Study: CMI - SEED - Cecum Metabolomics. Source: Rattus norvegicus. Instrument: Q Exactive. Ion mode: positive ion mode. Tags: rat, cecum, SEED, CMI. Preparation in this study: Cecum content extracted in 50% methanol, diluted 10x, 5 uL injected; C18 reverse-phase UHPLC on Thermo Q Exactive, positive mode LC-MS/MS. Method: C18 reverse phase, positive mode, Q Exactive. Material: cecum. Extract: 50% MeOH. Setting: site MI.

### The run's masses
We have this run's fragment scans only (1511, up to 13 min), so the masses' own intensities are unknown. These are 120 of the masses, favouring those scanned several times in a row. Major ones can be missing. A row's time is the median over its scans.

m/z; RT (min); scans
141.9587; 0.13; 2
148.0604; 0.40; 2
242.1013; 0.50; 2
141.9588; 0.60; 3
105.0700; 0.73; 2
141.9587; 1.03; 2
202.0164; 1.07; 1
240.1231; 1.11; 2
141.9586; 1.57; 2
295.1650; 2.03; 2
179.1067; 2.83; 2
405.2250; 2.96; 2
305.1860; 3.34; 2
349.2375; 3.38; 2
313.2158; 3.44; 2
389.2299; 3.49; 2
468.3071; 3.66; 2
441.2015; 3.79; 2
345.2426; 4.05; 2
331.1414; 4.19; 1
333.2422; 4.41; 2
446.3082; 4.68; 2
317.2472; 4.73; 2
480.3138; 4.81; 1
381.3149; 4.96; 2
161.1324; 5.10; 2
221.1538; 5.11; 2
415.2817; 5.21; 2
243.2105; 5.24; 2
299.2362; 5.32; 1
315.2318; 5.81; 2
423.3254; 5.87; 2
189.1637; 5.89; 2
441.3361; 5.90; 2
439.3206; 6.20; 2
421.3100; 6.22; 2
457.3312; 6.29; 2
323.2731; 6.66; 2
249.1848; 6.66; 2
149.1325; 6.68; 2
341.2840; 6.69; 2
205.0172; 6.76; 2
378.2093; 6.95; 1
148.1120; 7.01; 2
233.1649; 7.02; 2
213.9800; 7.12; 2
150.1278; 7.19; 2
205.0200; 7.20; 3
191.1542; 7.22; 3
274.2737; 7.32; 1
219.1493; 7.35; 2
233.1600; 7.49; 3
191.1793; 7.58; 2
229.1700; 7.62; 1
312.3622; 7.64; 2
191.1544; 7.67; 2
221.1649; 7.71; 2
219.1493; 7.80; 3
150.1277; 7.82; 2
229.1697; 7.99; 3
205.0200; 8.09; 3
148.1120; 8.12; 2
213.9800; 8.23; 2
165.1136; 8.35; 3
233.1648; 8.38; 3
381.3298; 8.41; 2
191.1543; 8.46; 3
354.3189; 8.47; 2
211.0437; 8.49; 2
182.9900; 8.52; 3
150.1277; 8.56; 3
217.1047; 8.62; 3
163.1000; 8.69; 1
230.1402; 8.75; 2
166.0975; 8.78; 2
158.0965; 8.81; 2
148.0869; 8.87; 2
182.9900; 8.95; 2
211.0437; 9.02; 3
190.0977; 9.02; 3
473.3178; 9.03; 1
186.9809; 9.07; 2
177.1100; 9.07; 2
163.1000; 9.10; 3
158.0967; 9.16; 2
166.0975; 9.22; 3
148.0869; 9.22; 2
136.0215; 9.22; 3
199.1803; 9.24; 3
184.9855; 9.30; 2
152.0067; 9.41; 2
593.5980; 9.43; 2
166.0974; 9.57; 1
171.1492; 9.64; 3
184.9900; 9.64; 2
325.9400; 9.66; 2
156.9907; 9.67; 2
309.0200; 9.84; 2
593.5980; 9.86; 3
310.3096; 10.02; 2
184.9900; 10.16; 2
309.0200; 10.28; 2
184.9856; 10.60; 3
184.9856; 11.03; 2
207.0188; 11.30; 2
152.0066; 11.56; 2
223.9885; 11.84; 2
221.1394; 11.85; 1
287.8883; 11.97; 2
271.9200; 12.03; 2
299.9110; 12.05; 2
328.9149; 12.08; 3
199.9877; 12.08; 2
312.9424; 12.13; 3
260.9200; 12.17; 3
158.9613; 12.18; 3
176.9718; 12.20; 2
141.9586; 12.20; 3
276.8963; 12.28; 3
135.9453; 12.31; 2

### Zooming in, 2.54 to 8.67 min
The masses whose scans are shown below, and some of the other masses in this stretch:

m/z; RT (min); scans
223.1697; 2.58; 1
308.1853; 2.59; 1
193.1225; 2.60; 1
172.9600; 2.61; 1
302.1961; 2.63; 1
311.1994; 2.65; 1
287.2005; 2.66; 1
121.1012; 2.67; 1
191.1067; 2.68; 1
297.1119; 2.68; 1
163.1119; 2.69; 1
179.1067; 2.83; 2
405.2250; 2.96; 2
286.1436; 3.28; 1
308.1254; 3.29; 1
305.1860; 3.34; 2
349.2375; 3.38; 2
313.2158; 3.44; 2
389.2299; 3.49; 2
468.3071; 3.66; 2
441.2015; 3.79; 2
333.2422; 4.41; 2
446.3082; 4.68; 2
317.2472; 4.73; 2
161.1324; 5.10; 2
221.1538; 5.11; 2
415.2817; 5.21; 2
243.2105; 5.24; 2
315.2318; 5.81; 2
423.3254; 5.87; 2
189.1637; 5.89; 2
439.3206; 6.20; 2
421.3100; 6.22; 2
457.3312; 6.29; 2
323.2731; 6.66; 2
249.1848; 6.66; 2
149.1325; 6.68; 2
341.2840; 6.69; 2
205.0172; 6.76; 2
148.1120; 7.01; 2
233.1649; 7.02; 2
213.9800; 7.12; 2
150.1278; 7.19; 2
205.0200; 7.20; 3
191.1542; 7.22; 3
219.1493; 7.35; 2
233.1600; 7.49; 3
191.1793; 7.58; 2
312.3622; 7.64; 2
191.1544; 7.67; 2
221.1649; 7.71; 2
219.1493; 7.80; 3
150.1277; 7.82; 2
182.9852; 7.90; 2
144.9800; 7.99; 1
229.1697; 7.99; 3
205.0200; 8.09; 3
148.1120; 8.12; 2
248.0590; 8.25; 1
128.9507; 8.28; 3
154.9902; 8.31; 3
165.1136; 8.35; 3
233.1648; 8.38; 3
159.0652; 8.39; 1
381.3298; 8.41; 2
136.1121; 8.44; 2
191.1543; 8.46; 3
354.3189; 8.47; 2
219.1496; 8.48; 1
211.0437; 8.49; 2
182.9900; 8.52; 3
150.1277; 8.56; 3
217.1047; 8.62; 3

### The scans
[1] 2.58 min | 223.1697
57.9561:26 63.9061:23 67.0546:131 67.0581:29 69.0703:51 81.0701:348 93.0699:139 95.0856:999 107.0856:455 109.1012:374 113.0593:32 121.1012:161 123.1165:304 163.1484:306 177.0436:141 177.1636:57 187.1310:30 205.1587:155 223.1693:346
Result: The ion is C14H23O2+. (p = 0.99).
Fragment ions: m/z 67.0546 C5H7+ loss of C9H16O2 | m/z 69.0703 C5H9+ loss of C9H14O2 | m/z 81.0701 C6H9+ loss of C8H14O2 | m/z 93.0699 C7H9+ loss of C7H14O2 | m/z 95.0856 C7H11+ loss of C7H12O2 | m/z 107.0856 C8H11+ loss of C6H12O2 | m/z 109.1012 C8H13+ loss of C6H10O2 | m/z 121.1012 C9H13+ loss of C5H10O2 | m/z 123.1165 C9H15+ loss of C5H8O2 | m/z 163.1484 C12H19+ loss of C2H4O2 | m/z 177.1636 C13H21+ loss of CH2O2 | m/z 205.1587 C14H21O+ loss of H2O | m/z 223.1693 precursor

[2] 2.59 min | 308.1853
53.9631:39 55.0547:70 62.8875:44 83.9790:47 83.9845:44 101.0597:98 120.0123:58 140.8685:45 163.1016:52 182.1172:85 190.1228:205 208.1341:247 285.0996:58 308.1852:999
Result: The ion is C17H26NO4+. (p = 0.98).
Fragment ions: m/z 55.0547 C4H7+ | m/z 83.9845 C3O3+• | m/z 101.0597 C5H9O2+ | m/z 182.1172 C10H16NO2+ loss of C7H10O2 | m/z 190.1228 C12H16NO+ loss of C5H10O3 | m/z 208.1341 C12H18NO2+ loss of C5H8O2 | m/z 308.1852 precursor

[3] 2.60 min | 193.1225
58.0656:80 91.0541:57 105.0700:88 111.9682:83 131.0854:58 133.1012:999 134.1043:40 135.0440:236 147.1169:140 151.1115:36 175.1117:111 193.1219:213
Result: The ion is C12H17O2+. (p = 1.00).
Fragment ions: m/z 91.0541 C7H7+ loss of C5H10O2 | m/z 105.0700 C8H9+ loss of C4H8O2 | m/z 131.0854 C10H11+ loss of C2H6O2 | m/z 133.1012 C10H13+ loss of C2H4O2 | m/z 135.0440 C8H7O2+ loss of C4H10 | m/z 147.1169 C11H15+ loss of CH2O2 | m/z 175.1117 C12H15O+ loss of H2O | m/z 193.1219 precursor

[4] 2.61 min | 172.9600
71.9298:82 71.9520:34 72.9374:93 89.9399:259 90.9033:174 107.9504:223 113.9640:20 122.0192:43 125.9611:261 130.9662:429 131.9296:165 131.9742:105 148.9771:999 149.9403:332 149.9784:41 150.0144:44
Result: Likely inorganic or metal-containing ion. (p = 0.80)

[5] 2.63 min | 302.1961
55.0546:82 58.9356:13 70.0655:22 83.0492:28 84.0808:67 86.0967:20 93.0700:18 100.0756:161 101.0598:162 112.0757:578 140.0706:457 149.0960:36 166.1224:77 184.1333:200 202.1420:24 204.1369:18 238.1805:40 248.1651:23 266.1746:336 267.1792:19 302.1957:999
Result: Ion C15H28NO5+, likely [M+H]+ of C15H27NO5; structure open. (p = 0.93). Likely class: Fatty Acyls.
Fragment ions: m/z 55.0546 C4H7+ | m/z 83.0492 C5H7O+ | m/z 84.0808 C5H10N+ | m/z 100.0756 C5H10NO+ | m/z 101.0598 C5H9O2+ | m/z 112.0757 C6H10NO+ loss of C9H18O4 | m/z 140.0706 C7H10NO2+ loss of C8H18O3 | m/z 149.0960 C10H13O+ | m/z 166.1224 C10H16NO+ loss of C5H12O4 | m/z 184.1333 C10H18NO2+ loss of C5H10O3 | m/z 238.1805 C14H24NO2+ loss of CH2O2 + H2O | m/z 266.1746 C15H24NO3+ loss of 2 H2O | m/z 302.1957 precursor

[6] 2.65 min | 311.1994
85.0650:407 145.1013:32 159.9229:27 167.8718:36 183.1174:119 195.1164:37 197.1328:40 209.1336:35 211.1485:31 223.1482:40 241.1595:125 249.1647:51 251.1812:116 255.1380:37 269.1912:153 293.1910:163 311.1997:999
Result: The ion is C21H27O2+. (p = 0.99).
Chance of each structure: 26% CC(=O)C1CC=C2C3=C(CCC21C)C1(C)CCC(=O)C=C1CC3 as [M+H]+ | 9% CC(=O)C1CCC2C3C=CC4=CC(=O)CCC4(C)C3C(O)CC12C as [M+H-H2O]+ | 8% 12ss-Hydroxy-pregna-4,6-dien-3,20-dion, CC(=O)C1CCC2C3C=CC4=CC(=O)CCC4(C)C3CC(O)C12C as [M+H-H2O]+ | 57% none of these
Fragment ions: m/z 85.0650 C5H9O+ | m/z 145.1013 C11H13+ loss of C10H14O2 | m/z 183.1174 C14H15+ loss of C7H12O2 | m/z 195.1164 C15H15+ loss of C6H12O2 | m/z 197.1328 C15H17+ loss of C6H10O2 | m/z 211.1485 C16H19+ loss of C5H8O2 | m/z 223.1482 C17H19+ loss of C4H8O2 | m/z 241.1595 C17H21O+ loss of C4H6O | m/z 249.1647 C19H21+ loss of C2H6O2 | m/z 255.1380 C17H19O2+ loss of C4H8 | m/z 269.1912 C19H25O+ loss of C2H2O | m/z 293.1910 C21H25O+ loss of H2O | m/z 311.1997 precursor

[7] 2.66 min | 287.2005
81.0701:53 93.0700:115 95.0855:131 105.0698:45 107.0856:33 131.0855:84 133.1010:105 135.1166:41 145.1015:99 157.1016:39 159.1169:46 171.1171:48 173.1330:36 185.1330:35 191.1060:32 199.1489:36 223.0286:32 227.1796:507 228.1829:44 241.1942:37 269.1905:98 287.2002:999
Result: The ion is C19H27O2+. (p = 0.99).
Fragment ions: m/z 81.0701 C6H9+ | m/z 93.0700 C7H9+ loss of C12H18O2 | m/z 95.0855 C7H11+ loss of C12H16O2 | m/z 105.0698 C8H9+ loss of C11H18O2 | m/z 107.0856 C8H11+ loss of C11H16O2 | m/z 131.0855 C10H11+ loss of C9H16O2 | m/z 133.1010 C10H13+ loss of C9H14O2 | m/z 135.1166 C10H15+ loss of C9H12O2 | m/z 145.1015 C11H13+ loss of C8H14O2 | m/z 157.1016 C12H13+ loss of C7H14O2 | m/z 159.1169 C12H15+ loss of C7H12O2 | m/z 171.1171 C13H15+ loss of C6H12O2 | m/z 173.1330 C13H17+ loss of C6H10O2 | m/z 185.1330 C14H17+ loss of C5H10O2 | m/z 191.1060 C12H15O2+ loss of C7H12 | m/z 199.1489 C15H19+ loss of C4H8O2 | m/z 227.1796 C17H23+ loss of C2H4O2 | m/z 241.1942 C18H25+ loss of CH2O2 | m/z 269.1905 C19H25O+ loss of H2O | m/z 287.2002 precursor

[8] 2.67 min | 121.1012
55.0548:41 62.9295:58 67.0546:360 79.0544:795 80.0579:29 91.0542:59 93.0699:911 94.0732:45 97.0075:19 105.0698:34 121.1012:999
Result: The ion is C9H13+. (p = 1.00).
Fragment ions: m/z 55.0548 C4H7+ loss of C5H6 | m/z 67.0546 C5H7+ loss of C4H6 | m/z 79.0544 C6H7+ loss of C3H6 | m/z 91.0542 C7H7+ loss of C2H6 | m/z 93.0699 C7H9+ loss of C2H4 | m/z 121.1012 precursor

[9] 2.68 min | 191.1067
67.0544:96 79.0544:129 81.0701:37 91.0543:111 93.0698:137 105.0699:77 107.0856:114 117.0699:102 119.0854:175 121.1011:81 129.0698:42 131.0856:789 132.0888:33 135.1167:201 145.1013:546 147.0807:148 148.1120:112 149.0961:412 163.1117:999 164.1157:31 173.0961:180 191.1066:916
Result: The ion is C12H15O2+. (p = 1.00).
Fragment ions: m/z 67.0544 C5H7+ loss of C7H8O2 | m/z 79.0544 C6H7+ loss of C6H8O2 | m/z 91.0543 C7H7+ loss of C5H8O2 | m/z 93.0698 C7H9+ loss of C5H6O2 | m/z 105.0699 C8H9+ loss of C4H6O2 | m/z 107.0856 C8H11+ loss of C4H4O2 | m/z 117.0699 C9H9+ loss of C3H6O2 | m/z 119.0854 C9H11+ loss of C3H4O2 | m/z 121.1011 C9H13+ loss of C3H2O2 | m/z 129.0698 C10H9+ loss of C2H6O2 | m/z 131.0856 C10H11+ loss of C2H4O2 | m/z 135.1167 C10H15+ loss of C2O2 | m/z 145.1013 C11H13+ loss of CH2O2 | m/z 147.0807 C10H11O+ loss of C2H4O | m/z 149.0961 C10H13O+ loss of C2H2O | m/z 163.1117 C11H15O+ loss of CO | m/z 173.0961 C12H13O+ loss of H2O | m/z 191.1066 precursor

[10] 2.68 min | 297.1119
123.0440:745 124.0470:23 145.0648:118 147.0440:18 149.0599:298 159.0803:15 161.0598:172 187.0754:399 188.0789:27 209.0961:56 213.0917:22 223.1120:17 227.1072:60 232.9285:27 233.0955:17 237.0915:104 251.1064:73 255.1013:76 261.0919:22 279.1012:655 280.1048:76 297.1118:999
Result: The ion is C18H17O4+. (p = 1.00).
Fragment ions: m/z 123.0440 C7H7O2+ loss of C11H10O2 | m/z 145.0648 C10H9O+ loss of C8H8O3 | m/z 149.0599 C9H9O2+ loss of C9H8O2 | m/z 161.0598 C10H9O2+ loss of C8H8O2 | m/z 187.0754 C12H11O2+ loss of C6H6O2 | m/z 209.0961 C15H13O+ loss of C3H4O3 | m/z 227.1072 C15H15O2+ loss of C3H2O2 | m/z 237.0915 C16H13O2+ loss of C2H4O2 | m/z 251.1064 C17H15O2+ loss of CH2O2 | m/z 255.1013 C16H15O3+ loss of C2H2O | m/z 279.1012 C18H15O3+ loss of H2O | m/z 297.1118 precursor

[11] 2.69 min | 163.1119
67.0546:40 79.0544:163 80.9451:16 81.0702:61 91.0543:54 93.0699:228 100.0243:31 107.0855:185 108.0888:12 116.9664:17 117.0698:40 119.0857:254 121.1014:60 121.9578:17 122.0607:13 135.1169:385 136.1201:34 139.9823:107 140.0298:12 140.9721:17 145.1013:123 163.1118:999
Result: The ion is C11H15O+. (p = 1.00).
Fragment ions: m/z 67.0546 C5H7+ loss of C6H8O | m/z 79.0544 C6H7+ loss of C5H8O | m/z 81.0702 C6H9+ loss of C5H6O | m/z 91.0543 C7H7+ loss of C4H8O | m/z 93.0699 C7H9+ loss of C4H6O | m/z 107.0855 C8H11+ loss of C3H4O | m/z 117.0698 C9H9+ loss of C2H6O | m/z 119.0857 C9H11+ loss of C2H4O | m/z 121.1014 C9H13+ loss of C2H2O | m/z 135.1169 C10H15+ loss of CO | m/z 145.1013 C11H13+ loss of H2O | m/z 163.1118 precursor

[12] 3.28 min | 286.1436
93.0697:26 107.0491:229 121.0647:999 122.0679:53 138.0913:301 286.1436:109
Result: Likely 3-(4-hydroxyphenyl)-N-[2-(4-hydroxyphenyl)ethyl]propanamide, O=C(CCc1ccc(O)cc1)NCCc1ccc(O)cc1 (C17H19NO3, [M+H]+). (p = 0.72). Likely class: Phenols.
Chance of each structure for C17H19NO3 [M+H]+: 72% 3-(4-hydroxyphenyl)-N-[2-(4-hydroxyphenyl)ethyl]propanamide, O=C(CCc1ccc(O)cc1)NCCc1ccc(O)cc1 | 28% none of these
Fragment ions: m/z 107.0491 C7H7O+ hydroxybenzyl | m/z 121.0647 C8H9O+ from *CCc1ccc(O)cc1 | m/z 138.0913 C8H12NO+ from *NCCc1ccc(O)cc1 | m/z 286.1436 precursor

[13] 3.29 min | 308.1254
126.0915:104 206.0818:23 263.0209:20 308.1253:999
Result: Comes out with scan 12, and together they fit one molecule, C17H19NO3, as [M+H]+ there and [M+Na]+ here. So this ion is probably C17H19NNaO3+.
Chance of each structure for C17H19NO3 [M+Na]+: 34% Norcodeine, COc1ccc2c3c1OC1C(O)C=CC4C(C2)NCCC341 | 3% COc1ccc2c3c1OC1C(O)=CCC4C(C2)NCCC314 | 63% none of these
Fragment ions: m/z 126.0915 C7H12NO+ loss of C10H7NaO2 | m/z 206.0818 C11H12NO3+ loss of C6H7Na | m/z 308.1253 precursor

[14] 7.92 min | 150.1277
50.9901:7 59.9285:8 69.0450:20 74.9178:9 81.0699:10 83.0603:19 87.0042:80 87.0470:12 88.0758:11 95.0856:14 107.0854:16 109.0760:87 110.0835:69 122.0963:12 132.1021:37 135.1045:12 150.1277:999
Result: Tentative composition C10H16N+.

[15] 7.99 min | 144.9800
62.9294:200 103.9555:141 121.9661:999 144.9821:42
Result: Likely inorganic or metal-containing ion. A better scan would help confirm this. (p = 0.78)

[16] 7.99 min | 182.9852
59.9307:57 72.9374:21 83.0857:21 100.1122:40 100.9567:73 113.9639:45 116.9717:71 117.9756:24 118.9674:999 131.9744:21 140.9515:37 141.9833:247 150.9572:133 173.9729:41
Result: Likely inorganic or metal-containing ion. (p = 0.80)

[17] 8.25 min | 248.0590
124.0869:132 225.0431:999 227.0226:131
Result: Likely siloxane background ion. (p = 0.95)

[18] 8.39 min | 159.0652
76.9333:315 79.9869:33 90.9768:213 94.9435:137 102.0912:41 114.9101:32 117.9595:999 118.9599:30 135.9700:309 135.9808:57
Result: Likely inorganic or metal-containing ion. (p = 0.80)

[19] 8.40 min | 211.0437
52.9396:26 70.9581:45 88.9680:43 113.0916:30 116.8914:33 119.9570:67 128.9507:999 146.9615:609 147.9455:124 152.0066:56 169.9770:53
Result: Likely inorganic or metal-containing ion. (p = 0.80)

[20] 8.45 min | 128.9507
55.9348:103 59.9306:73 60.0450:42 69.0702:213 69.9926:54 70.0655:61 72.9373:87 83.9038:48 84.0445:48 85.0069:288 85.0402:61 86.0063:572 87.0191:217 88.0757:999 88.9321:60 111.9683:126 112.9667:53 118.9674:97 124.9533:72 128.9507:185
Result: Likely inorganic or metal-containing ion. A better scan would help confirm this. (p = 0.78)

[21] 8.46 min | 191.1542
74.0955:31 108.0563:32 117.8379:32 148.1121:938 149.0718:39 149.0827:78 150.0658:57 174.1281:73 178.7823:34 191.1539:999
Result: Ion C12H19N2+, likely [M+H]+ of C12H18N2; structure open. A better scan would help confirm this. (p = 0.84).
Fragment ions: m/z 148.1121 C10H14N+ loss of C2H5N | m/z 174.1281 C12H16N+ loss of NH3 | m/z 191.1539 precursor

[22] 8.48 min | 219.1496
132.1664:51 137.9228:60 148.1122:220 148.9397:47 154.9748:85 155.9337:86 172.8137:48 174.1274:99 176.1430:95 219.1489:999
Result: Tentative composition C13H19N2O+. (p = 0.78).
Fragment ions: m/z 148.1122 C10H14N+ loss of C3H5NO | m/z 174.1274 C12H16N+ loss of CH3NO | m/z 176.1430 C12H18N+ loss of HNCO | m/z 219.1489 precursor

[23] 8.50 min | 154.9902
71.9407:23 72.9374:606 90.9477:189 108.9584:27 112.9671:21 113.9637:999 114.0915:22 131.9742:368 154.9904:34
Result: Likely inorganic or metal-containing ion. (p = 0.80)

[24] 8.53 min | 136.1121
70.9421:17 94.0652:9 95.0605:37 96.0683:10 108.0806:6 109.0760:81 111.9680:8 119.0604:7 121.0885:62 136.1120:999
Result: The ion is C9H14N+.

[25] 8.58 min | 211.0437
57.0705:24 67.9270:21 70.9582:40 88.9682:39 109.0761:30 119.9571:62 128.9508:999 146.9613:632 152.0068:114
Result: Likely inorganic or metal-containing ion. (p = 0.80)

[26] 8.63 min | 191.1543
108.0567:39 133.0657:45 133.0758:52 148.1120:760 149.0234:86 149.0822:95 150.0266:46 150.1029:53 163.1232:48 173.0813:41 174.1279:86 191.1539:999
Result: Ion C12H19N2+, likely [M+H]+ of C12H18N2; structure open. A better scan would help confirm this. (p = 0.81).
Fragment ions: m/z 133.0758 C8H9N2+ loss of C4H10 | m/z 148.1120 C10H14N+ loss of C2H5N | m/z 163.1232 C10H15N2+ loss of C2H4 | m/z 174.1279 C12H16N+ loss of NH3 | m/z 191.1539 precursor

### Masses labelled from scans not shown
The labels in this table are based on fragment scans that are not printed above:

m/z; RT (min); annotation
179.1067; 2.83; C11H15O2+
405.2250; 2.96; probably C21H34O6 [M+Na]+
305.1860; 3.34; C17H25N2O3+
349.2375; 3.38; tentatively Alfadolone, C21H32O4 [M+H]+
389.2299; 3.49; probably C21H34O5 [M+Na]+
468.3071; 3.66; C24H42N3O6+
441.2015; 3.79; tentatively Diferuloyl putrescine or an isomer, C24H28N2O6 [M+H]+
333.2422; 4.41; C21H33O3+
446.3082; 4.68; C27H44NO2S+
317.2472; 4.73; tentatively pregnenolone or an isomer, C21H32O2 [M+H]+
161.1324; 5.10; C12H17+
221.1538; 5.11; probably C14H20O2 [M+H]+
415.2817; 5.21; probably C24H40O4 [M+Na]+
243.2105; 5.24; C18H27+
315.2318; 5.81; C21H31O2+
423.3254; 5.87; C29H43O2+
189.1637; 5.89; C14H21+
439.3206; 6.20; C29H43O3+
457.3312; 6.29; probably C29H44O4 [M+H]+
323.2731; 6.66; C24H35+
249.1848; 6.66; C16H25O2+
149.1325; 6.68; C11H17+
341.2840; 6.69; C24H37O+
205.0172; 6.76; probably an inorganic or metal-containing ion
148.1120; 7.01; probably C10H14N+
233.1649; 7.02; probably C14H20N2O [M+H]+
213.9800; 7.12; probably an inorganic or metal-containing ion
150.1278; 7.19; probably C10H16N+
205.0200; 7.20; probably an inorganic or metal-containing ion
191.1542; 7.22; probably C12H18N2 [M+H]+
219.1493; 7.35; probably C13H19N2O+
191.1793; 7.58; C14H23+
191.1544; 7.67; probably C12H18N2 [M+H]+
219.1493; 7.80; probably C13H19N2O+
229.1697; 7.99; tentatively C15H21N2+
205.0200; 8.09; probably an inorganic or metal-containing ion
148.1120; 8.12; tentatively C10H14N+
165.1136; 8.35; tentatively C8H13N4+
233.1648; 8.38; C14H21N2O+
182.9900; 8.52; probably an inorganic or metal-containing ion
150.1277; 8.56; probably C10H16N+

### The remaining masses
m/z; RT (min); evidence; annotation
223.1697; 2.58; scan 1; C14H23O2+
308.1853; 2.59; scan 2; C17H26NO4+
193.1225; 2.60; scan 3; C12H17O2+
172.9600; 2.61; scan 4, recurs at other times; probably an inorganic or metal-containing ion (perhaps background, or a peak's tail)
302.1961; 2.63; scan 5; probably C15H27NO5 [M+H]+
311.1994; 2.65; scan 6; C21H27O2+
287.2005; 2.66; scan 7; C19H27O2+
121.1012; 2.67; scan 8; C9H13+
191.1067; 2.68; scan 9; C12H15O2+
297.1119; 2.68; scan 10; C18H17O4+
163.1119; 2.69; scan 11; C11H15O+
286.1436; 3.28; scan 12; likely 3-(4-hydroxyphenyl)-N-[2-(4-hydroxyphenyl)ethyl]propanamide, C17H19NO3 [M+H]+
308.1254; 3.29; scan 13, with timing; probably [M+Na]+ of the molecule that gives 286.1436 (C17H19NO3)
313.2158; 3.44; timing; probably [M+H-2H2O]+ of the molecule that gives 349.2375 (tentatively Alfadolone)
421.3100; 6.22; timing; probably [M+H-2H2O]+ of the molecule that gives 457.3312 (C29H44O4)
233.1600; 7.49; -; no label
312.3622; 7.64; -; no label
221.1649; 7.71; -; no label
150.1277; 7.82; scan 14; tentatively C10H16N+
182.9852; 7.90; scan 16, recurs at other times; probably an inorganic or metal-containing ion (perhaps background, or a peak's tail)
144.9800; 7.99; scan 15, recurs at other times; probably an inorganic or metal-containing ion (perhaps background, or a peak's tail)
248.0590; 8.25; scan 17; probably a siloxane background ion
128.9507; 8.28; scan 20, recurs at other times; probably an inorganic or metal-containing ion (perhaps background, or a peak's tail)
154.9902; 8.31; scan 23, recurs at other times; probably an inorganic or metal-containing ion (perhaps background, or a peak's tail)
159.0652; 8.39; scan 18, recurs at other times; probably an inorganic or metal-containing ion (perhaps background, or a peak's tail)
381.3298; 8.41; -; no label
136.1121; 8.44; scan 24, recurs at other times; probably C9H14N+ (perhaps background, or a peak's tail)
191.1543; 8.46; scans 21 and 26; probably C12H18N2 [M+H]+
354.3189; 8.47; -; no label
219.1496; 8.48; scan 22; tentatively C13H19N2O+
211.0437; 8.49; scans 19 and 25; probably an inorganic or metal-containing ion
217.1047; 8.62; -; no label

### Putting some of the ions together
- At 3.28 min, 2 masses probably come from one molecule, likely 3-(4-hydroxyphenyl)-N-[2-(4-hydroxyphenyl)ethyl]propanamide (C17H19NO3): 286.1436 [M+H]+ and 308.1254 [M+Na]+.
- At 3.38 min, 2 masses probably come from one molecule, tentatively Alfadolone (C21H32O4): 349.2375 [M+H]+ and 313.2158 [M+H-2H2O]+.
- At 6.29 min, 2 masses probably come from one molecule, C29H44O4: 457.3312 [M+H]+ and 421.3100 [M+H-2H2O]+.